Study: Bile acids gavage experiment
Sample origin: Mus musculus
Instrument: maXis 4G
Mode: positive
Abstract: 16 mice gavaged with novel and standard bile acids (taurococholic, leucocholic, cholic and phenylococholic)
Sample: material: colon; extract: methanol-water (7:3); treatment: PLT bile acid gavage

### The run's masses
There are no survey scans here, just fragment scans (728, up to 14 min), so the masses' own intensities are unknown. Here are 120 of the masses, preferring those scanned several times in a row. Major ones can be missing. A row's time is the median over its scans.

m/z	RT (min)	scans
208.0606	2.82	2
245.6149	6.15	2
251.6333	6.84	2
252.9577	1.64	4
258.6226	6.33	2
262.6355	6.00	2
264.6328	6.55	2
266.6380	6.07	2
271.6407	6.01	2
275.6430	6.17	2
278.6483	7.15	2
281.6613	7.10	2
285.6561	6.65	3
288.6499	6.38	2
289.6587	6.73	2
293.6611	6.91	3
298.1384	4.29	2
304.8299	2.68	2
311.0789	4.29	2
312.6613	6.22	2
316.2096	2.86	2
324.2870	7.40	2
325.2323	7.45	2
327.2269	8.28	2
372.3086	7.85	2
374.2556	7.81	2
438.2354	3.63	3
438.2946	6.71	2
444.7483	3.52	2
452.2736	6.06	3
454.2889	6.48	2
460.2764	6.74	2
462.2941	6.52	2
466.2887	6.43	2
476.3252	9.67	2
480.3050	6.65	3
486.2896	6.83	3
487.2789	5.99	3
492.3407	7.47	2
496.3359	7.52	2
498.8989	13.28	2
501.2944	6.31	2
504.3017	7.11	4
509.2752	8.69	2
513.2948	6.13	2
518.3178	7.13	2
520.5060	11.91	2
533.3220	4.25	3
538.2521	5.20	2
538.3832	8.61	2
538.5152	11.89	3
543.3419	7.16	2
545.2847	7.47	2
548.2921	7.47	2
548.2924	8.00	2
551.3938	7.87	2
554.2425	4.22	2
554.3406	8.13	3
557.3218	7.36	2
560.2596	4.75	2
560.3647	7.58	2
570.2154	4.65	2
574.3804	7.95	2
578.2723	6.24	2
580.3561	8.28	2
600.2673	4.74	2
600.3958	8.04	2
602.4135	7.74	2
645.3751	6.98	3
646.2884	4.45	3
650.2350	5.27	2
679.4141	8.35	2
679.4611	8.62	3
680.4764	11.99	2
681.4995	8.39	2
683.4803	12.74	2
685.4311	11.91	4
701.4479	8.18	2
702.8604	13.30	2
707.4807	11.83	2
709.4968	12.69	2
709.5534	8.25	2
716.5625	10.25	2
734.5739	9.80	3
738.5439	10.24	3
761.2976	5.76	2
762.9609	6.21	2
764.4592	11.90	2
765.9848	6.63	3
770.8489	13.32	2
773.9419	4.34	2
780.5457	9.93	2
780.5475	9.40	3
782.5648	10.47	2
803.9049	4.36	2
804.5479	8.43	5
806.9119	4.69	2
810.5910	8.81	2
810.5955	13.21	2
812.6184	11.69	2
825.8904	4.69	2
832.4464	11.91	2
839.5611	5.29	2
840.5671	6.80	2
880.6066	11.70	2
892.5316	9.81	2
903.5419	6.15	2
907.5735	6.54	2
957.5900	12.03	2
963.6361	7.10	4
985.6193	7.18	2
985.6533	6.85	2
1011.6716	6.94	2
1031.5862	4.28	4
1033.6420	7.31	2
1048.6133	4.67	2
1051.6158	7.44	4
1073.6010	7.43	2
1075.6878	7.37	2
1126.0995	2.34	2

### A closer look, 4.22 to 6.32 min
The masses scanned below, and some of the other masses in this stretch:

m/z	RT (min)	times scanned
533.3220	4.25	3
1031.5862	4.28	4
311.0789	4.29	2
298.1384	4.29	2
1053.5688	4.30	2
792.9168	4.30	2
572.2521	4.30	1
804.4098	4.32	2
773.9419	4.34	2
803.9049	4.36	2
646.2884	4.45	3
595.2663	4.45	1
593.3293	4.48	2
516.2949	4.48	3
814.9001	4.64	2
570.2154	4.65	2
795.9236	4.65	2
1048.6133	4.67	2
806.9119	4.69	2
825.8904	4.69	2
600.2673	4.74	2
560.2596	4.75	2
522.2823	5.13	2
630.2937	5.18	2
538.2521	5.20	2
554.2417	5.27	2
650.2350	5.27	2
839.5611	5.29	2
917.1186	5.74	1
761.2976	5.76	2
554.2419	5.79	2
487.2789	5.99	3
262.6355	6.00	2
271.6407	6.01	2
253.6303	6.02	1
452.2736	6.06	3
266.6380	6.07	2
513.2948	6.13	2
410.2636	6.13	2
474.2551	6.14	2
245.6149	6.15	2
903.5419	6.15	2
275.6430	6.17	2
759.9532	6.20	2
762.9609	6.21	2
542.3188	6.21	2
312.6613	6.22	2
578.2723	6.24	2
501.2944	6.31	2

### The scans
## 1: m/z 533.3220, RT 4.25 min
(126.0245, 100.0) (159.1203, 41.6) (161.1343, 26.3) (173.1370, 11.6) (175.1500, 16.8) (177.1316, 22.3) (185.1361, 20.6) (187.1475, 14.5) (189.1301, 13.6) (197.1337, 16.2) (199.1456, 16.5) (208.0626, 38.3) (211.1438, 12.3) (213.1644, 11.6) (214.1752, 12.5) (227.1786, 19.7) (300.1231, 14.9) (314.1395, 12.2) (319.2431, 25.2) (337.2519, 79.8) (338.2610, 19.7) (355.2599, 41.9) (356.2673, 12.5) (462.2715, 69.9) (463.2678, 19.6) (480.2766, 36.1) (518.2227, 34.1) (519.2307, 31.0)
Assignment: C26H49N2O7S+; most likely C26H45NO7S as [M+NH4]+. No structure assigned. Confidence 0.95. Likely class: Steroids and steroid derivatives.
Structure candidates for C26H45NO7S [M+NH4]+, most likely first:
taurohyocholic acid, CC(CCC(=O)NCCS(=O)(=O)O)C1CCC2C3C(O)C(O)C4CC(O)CCC4(C)C3CCC12C: 27%
CC(CCC(=O)NCCS(=O)(=O)O)C1CCC2C3(O)CCC4CC(O)CCC4(C)C3CC(O)C12C: 5%
CC(CCC(=O)NCCS(=O)(=O)O)C1CCC2(O)C3C(O)CC4CC(O)CCC4(C)C3CCC12C: 4%
something else: 64%
Fragment ions:
480.2766 C26H42NO5S+
355.2599 C19H35N2O4+
338.2610 C24H34O+•
227.1786 C17H23+
213.1644 C16H21+
211.1438 C11H19N2O2+
189.1301 C10H21OS+
187.1475 C14H19+
185.1361 C11H21S+
159.1203 C9H19S+
126.0245 C5H6N2S+•

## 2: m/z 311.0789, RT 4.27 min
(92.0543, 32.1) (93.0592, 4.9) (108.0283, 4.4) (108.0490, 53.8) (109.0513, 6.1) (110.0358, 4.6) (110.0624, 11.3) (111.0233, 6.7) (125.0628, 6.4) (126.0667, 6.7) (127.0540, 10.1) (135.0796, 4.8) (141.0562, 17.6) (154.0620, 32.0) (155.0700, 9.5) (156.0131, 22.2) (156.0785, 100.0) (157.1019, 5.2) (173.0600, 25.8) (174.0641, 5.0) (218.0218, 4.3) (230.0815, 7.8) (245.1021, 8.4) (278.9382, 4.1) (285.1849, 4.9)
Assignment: Likely Sulfadimethoxine, COc1cc(NS(=O)(=O)c2ccc(N)cc2)nc(OC)n1 (C12H14N4O4S, [M+H]+). Confidence 0.78.
Structure candidates for C12H14N4O4S [M+H]+, most likely first:
Sulfadimethoxine, COc1cc(NS(=O)(=O)c2ccc(N)cc2)nc(OC)n1: 78%
Sulfadoxine, COc1ncnc(NS(=O)(=O)c2ccc(N)cc2)c1OC: 8%
sulphamoprine, COc1cc(OC)nc(NS(=O)(=O)c2ccc(N)cc2)n1: 7%
something else: 7%
Fragment ions:
245.1021 C12H13N4O2+
218.0218 C6H8N3O4S+ (piece *S(=O)(=O)Nc1cc(OC)nc(OC)n1)
155.0700 C8H11O3+
154.0620 C8H10O3+•
141.0562 C10H7N+•
135.0796 C9H11O+
127.0540 C10H7+
126.0667 C5H8N3O+
108.0283 C2H6NO4+

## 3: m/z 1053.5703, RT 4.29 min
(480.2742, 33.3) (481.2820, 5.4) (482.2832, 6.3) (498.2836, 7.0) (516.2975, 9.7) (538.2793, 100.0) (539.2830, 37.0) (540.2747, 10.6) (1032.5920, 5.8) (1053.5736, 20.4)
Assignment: Comes out with scan 1, and the two masses fit one molecule, C26H45NO7S, as [M+NH4]+ there and [2M+Na]+ here. The ion is then C52H90N2NaO14S2+.

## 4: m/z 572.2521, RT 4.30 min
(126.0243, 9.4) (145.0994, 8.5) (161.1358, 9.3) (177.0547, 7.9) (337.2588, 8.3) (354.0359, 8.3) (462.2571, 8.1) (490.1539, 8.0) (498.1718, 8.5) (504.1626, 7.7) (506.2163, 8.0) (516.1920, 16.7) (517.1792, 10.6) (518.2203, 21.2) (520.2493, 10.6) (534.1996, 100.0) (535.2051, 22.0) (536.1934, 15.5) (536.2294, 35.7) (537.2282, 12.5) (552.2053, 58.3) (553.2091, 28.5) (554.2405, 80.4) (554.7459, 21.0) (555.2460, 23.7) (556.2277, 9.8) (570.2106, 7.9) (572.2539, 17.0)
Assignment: Losses from the precursor: C4H8 to 516.1920.

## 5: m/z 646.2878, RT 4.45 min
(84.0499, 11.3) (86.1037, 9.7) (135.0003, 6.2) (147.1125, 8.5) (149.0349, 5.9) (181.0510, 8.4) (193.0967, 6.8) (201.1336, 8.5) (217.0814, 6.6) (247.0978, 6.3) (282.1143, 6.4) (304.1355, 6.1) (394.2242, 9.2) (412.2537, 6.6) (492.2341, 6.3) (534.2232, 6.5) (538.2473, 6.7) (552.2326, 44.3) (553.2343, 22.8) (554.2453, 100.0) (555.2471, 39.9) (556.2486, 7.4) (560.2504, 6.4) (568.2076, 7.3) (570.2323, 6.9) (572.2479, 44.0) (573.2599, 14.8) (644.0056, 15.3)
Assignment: No confident match or formula.

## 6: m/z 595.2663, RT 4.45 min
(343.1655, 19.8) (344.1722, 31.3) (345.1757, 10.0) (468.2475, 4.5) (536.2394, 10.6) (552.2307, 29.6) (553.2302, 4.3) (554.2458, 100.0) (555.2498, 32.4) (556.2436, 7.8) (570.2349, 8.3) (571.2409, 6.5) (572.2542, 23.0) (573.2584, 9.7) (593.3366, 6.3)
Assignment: Candidate ion formulas, none certain: C33H38F3N4OS+ 0.13.

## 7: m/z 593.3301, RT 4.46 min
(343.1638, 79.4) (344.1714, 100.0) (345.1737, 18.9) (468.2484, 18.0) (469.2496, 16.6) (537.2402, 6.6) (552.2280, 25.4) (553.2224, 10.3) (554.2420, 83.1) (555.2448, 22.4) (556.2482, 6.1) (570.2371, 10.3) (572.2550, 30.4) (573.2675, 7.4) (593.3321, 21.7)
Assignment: C33H45N4O6+; most likely C33H44N4O6 as [M+H]+. No structure assigned. Confidence 0.78. Likely class: Tetrapyrroles and derivatives.
Structure candidates for C33H44N4O6 [M+H]+, most likely first:
Urobilinogen, CCC1=C(C)C(Cc2[nH]c(Cc3[nH]c(CC4NC(=O)C(C)=C4CC)c(C)c3CCC(=O)O)c(CCC(=O)O)c2C)NC1=O: 49%
CCC=C(C)C(Cc1[nH]c(C=C2N=C(CC3NC(=O)C(C)=C3CC)C(C)=C2CCC(=O)O)c(CCC(=O)O)c1C)NC=O: 3%
something else: 48%
Fragment ions:
593.3321 precursor
469.2496 C30H33N2O3+
468.2484 C26H34N3O5+
344.1714 C19H24N2O4+•
343.1638 C19H23N2O4+

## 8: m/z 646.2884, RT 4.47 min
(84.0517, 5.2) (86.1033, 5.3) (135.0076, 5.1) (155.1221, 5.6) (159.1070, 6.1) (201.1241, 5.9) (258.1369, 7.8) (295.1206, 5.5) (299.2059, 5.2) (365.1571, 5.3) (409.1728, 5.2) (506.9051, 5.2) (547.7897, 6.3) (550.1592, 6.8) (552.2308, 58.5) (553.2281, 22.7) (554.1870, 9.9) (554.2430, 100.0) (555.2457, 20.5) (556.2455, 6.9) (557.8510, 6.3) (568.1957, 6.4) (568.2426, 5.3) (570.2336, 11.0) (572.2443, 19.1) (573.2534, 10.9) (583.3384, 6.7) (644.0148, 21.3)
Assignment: Candidate ion formulas, none certain: C34H43F3N3O4S+ 0.22.

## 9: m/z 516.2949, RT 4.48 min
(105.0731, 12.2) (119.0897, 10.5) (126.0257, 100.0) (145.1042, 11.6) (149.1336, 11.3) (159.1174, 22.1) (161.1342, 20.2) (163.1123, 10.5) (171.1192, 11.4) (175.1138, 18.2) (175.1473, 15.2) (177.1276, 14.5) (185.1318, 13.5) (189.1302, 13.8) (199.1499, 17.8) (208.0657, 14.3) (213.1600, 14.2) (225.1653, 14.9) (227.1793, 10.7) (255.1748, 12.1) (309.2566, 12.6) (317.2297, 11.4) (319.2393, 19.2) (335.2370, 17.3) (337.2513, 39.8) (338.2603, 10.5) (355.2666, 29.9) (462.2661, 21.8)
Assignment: The ion is C26H46NO7S+. Confidence 1.00.
Fragment ions:
462.2661 C26H40NO4S+
355.2666 C21H39O2S+
338.2603 C24H34O+•
337.2513 C24H33O+
335.2370 C24H31O+
317.2297 C21H33S+
309.2566 C23H33+
255.1748 C18H23O+
227.1793 C17H23+
189.1302 C10H21OS+
185.1318 C14H17+
177.1276 C12H17O+
175.1473 C13H19+
171.1192 C10H19S+
163.1123 C11H15O+
159.1174 C12H15+
145.1042 C8H17S+
105.0731 C5H13S+

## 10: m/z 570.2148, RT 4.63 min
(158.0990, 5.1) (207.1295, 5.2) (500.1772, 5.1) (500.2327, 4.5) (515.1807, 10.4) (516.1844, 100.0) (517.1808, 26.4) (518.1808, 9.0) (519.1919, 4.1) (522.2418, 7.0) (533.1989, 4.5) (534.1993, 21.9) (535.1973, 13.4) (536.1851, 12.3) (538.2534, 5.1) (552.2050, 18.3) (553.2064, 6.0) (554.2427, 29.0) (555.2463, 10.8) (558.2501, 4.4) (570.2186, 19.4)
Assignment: Candidate ion formulas, none certain: C37H33NO3P+ 0.25.

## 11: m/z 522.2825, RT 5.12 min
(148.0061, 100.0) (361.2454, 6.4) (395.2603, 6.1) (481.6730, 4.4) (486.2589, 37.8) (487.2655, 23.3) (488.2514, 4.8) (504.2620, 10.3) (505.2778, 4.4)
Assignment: C26H45NNaO6S+; most likely C26H45NO6S as [M+Na]+. No structure assigned. Confidence 0.90. Likely class: Steroids and steroid derivatives.
Structure candidates for C26H45NO6S [M+Na]+, most likely first:
Taurodeoxycholic acid, CC(CCC(=O)NCCS(=O)(=O)O)C1CCC2C3CCC4CC(O)CCC4(C)C3CC(O)C12C: 28%
CC(CCC(=O)NCCS(=O)(=O)O)C1CCC2C1C(C)CC1C2C(O)CC2CC(O)CCC21C: 6%
CC(CCC(=O)NCCS(=O)(=O)O)C1CCC2C3C(O)CC4C(O)CCCC4(C)C3CCC12C: 3%
something else: 63%
Fragment ions:
148.0061 C4H6NO3S+

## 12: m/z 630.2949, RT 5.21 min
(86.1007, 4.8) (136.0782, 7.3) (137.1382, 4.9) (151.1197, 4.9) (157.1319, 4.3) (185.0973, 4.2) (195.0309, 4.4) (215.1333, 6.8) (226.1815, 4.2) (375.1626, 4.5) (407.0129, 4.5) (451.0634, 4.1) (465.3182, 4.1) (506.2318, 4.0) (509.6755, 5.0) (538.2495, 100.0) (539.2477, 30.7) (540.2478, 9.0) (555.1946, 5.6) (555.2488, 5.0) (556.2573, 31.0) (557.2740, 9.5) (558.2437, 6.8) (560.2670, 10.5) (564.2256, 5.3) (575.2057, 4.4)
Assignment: Candidate ion formulas, none certain: C34H43F3N3O3S+ 0.22.

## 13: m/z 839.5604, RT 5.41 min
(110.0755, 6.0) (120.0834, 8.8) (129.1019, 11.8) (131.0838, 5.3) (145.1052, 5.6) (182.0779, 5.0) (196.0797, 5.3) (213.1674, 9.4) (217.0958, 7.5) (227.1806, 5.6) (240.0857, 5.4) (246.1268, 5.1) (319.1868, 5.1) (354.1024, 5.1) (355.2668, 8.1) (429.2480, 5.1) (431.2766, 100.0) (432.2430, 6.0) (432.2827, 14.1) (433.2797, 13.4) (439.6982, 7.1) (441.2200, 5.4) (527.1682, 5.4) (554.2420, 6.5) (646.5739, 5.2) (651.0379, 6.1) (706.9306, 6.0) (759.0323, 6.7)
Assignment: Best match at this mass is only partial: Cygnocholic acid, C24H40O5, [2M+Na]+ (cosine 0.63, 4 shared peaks).

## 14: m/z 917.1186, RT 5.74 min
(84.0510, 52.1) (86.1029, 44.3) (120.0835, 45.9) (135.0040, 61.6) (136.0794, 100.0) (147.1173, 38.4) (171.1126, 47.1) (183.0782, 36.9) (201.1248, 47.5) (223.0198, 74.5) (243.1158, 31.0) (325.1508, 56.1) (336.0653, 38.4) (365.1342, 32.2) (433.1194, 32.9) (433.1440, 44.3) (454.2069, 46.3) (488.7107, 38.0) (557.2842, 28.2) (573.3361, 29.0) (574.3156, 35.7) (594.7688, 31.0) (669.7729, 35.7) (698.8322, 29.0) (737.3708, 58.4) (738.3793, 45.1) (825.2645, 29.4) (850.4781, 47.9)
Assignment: No annotation.

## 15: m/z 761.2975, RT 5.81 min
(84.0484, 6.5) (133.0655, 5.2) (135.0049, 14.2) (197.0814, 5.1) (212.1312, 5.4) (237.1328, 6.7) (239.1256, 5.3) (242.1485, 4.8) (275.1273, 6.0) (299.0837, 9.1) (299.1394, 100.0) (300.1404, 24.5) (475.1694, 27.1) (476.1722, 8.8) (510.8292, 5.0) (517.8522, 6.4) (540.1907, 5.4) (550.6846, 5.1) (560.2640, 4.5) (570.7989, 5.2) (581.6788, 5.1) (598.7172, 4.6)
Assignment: Best ion formula, uncertain: C39H45N4O12+. Confidence 0.69.
Fragment ions:
560.2640 C33H38NO7+
475.1694 C23H27N2O9+
299.1394 C17H19N2O3+
275.1273 C16H19O4+
242.1485 C11H20N3O3+
237.1328 C10H21O6+
133.0655 C9H9O+

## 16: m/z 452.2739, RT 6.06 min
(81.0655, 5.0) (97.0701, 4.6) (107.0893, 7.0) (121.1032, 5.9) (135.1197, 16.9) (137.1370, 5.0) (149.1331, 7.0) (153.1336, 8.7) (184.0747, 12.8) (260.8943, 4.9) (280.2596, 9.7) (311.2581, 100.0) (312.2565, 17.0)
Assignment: The ion is C21H43NO7P+. Confidence 0.97. Likely class: Glycerophospholipids. This scan alone may not settle the call.
Fragment ions:
311.2581 C19H35O3+
184.0747 C12H10NO+
149.1331 C11H17+

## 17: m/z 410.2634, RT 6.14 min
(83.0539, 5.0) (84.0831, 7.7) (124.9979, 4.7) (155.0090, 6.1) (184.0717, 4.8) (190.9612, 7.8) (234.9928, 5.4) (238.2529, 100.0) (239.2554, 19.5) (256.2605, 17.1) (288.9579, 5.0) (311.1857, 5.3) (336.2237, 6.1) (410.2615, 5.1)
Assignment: Best ion formula, uncertain: C19H41NO6P+. This scan alone may not settle the call. Confidence 0.77.
Fragment ions:
410.2615 precursor
238.2529 C16H32N+

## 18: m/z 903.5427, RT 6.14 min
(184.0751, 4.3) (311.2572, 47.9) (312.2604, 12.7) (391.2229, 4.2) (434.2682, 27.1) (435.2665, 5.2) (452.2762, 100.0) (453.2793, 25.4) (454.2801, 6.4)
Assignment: Best ion formula, uncertain: C42H85N2O14P2+. Confidence 0.82.
Fragment ions:
452.2762 C21H43NO7P+
434.2682 C28H36NO3+
311.2572 C19H35O3+
184.0751 C12H10NO+

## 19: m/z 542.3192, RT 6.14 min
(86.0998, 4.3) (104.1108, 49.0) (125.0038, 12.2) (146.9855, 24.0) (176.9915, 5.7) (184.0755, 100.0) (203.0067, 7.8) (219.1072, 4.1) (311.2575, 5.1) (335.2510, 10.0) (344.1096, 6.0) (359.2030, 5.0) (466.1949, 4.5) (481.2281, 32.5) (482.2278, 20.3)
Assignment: A weak lead: LPC 20:5, C28H48NO7P, [M+H]+.

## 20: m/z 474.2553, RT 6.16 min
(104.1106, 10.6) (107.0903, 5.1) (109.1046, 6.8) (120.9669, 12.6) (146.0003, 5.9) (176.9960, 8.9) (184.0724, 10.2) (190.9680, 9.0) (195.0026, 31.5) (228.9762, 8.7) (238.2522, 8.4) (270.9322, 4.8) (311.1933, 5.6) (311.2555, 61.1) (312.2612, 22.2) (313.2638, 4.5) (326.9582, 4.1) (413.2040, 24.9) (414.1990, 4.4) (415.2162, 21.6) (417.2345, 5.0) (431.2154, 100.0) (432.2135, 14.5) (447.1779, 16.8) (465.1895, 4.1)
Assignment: A weak lead: LPE 16:1, C21H42NO7P, [M+Na]+. Confidence 0.50.
Fragment ions:
432.2135 C18H36NNaO7P+
431.2154 C19H37NaO7P+
414.1990 C18H34NNaO6P+
413.2040 C19H35NaO6P+
311.2555 C17H36NaO3+
238.2522 C16H32N+
195.0026 C3H9NaO6P+
146.0003 C4H5NO3P+

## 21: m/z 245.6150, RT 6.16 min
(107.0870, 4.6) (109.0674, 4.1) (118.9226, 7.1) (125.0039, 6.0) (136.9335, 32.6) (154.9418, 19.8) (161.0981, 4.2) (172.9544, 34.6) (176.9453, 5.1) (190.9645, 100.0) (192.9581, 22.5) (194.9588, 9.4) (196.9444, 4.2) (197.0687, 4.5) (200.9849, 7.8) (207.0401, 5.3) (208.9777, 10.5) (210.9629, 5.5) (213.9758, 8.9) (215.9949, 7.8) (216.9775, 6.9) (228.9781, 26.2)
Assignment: Likely inorganic or metal-containing ion. Confidence 0.80.

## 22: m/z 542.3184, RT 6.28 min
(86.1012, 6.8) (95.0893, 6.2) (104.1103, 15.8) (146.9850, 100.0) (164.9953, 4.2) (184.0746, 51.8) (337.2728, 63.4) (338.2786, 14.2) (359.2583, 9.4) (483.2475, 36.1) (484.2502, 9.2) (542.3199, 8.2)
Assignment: C26H50NNaO7P+; most likely C26H50NO7P as [M+Na]+. No structure assigned. Confidence 0.97. Likely class: Glycerophospholipids.
Fragment ions:
542.3199 precursor
483.2475 C23H41NaO7P+
359.2583 C23H35O3+
337.2728 C21H37O3+
184.0746 C12H10NO+

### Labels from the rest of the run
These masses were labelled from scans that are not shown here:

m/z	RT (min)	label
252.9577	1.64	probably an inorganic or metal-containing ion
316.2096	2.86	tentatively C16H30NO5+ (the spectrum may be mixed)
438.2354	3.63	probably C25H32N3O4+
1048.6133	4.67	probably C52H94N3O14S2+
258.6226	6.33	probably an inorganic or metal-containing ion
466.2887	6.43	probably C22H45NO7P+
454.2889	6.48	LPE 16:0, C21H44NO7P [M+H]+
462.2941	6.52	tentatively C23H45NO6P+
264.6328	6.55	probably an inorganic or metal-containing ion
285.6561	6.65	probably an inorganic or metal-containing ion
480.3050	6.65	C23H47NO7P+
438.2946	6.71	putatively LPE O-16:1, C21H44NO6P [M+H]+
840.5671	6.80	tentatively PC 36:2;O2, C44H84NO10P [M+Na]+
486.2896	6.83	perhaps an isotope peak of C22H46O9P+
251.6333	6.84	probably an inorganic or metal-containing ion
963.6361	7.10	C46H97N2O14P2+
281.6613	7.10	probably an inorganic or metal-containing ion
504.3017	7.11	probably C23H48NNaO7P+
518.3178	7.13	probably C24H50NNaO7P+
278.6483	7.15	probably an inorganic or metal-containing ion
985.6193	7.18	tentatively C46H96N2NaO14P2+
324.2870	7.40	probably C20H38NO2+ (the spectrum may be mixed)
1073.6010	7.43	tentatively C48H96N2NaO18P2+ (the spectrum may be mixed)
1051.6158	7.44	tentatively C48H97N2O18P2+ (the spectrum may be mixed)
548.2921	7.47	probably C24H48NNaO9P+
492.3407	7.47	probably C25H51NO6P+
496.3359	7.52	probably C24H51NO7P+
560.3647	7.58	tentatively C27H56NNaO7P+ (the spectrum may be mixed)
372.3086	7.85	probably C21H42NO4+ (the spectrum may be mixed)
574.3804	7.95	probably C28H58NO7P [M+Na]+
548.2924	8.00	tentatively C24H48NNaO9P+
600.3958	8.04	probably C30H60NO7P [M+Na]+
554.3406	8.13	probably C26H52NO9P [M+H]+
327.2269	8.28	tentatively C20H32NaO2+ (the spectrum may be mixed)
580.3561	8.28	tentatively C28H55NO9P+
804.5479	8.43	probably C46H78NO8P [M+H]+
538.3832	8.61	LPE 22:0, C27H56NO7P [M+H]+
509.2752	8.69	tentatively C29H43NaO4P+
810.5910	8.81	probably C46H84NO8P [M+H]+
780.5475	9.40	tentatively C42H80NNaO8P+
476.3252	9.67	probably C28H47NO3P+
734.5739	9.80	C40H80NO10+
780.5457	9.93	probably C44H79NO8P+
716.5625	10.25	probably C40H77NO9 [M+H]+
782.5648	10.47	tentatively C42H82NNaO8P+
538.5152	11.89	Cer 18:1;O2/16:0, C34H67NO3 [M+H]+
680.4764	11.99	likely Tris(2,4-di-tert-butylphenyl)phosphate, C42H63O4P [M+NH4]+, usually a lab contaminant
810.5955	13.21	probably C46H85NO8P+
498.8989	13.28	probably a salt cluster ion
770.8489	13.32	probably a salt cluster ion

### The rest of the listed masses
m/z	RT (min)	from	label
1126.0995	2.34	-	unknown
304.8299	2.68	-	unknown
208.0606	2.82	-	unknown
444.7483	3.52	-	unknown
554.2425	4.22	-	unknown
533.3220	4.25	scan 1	probably C26H45NO7S [M+NH4]+
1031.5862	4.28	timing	probably [2M+H]+ of the molecule that gives 533.3220 (C26H45NO7S)
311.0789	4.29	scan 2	likely Sulfadimethoxine, C12H14N4O4S [M+H]+, often an added standard
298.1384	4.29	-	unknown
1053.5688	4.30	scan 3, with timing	probably [2M+Na]+ of the molecule that gives 533.3220 (C26H45NO7S)
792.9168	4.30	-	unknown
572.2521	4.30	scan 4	unknown
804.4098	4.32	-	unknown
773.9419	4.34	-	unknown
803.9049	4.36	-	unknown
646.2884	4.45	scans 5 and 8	unknown
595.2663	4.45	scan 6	unknown
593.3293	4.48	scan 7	probably C33H44N4O6 [M+H]+
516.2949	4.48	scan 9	C26H46NO7S+
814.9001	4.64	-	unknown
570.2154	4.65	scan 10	unknown
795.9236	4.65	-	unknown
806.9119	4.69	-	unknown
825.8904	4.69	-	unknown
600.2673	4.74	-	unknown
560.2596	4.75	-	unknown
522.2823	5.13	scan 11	probably C26H45NO6S [M+Na]+
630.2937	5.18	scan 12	unknown
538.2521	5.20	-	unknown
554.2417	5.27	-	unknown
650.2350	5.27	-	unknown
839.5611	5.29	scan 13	unknown
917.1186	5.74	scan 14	unknown
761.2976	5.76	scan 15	tentatively C39H45N4O12+
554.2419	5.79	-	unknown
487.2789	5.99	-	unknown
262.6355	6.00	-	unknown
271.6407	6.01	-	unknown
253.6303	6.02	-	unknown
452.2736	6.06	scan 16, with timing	probably [M+H]+ of the molecule that gives 474.2551 (tentatively LPE 16:1)
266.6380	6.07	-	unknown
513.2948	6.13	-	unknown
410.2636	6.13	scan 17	tentatively C19H41NO6P+
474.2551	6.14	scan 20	tentatively LPE 16:1, C21H42NO7P [M+Na]+
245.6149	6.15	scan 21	probably an inorganic or metal-containing ion
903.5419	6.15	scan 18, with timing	probably [2M+H]+ of the molecule that gives 474.2551 (tentatively LPE 16:1)
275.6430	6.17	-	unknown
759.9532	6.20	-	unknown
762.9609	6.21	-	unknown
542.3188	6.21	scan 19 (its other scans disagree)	tentatively LPC 20:5, C28H48NO7P [M+H]+
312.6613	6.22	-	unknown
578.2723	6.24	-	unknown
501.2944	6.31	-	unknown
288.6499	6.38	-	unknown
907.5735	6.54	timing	probably [2M+H]+ of the molecule that gives 454.2889 (LPE 16:0)
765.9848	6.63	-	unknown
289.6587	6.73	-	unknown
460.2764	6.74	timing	probably [M+Na]+ of the molecule that gives 438.2946 (putatively LPE O-16:1)
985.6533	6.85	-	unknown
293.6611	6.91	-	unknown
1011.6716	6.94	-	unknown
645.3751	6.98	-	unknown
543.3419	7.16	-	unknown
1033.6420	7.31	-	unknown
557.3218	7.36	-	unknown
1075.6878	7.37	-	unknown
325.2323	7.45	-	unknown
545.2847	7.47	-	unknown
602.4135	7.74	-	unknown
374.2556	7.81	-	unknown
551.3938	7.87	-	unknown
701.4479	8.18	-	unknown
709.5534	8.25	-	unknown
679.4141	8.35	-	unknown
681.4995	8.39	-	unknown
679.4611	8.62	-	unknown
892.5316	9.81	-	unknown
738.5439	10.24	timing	probably [M+Na]+ of the molecule that gives 716.5625 (C40H77NO9)
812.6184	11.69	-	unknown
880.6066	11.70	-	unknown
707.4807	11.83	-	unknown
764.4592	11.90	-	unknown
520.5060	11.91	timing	probably [M+H-H2O]+ of the molecule that gives 538.5152 (Cer 18:1;O2/16:0)
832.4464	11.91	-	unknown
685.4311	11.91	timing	probably [M+Na]+ of the molecule that gives 680.4764 (likely Tris(2,4-di-tert-butylphenyl)phosphate), usually a lab contaminant
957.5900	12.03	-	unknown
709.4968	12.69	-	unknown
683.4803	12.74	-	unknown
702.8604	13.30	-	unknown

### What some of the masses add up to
- At 4.25 min, 3 masses probably come from one molecule, C26H45NO7S: 533.3220 [M+NH4]+, 1031.5862 [2M+H]+ and 1053.5688 [2M+Na]+.
- At 6.14 min, 3 masses probably come from one molecule, tentatively LPE 16:1 (C21H42NO7P): 474.2551 [M+Na]+, 452.2736 [M+H]+ and 903.5419 [2M+H]+.
- At 6.48 min, 2 masses probably come from one molecule, LPE 16:0 (C21H44NO7P): 454.2889 [M+H]+ and 907.5735 [2M+H]+.
- At 6.71 min, 2 masses probably come from one molecule, putatively LPE O-16:1 (C21H44NO6P): 438.2946 [M+H]+ and 460.2764 [M+Na]+.
- At 10.25 min, 2 masses probably come from one molecule, C40H77NO9: 716.5625 [M+H]+ and 738.5439 [M+Na]+.
- At 11.89 min, 2 masses probably come from one molecule, Cer 18:1;O2/16:0 (C34H67NO3): 538.5152 [M+H]+ and 520.5060 [M+H-H2O]+.
- At 11.99 min, 2 masses probably come from one molecule, likely Tris(2,4-di-tert-butylphenyl)phosphate (C42H63O4P), usually a lab contaminant: 680.4764 [M+NH4]+ and 685.4311 [M+Na]+.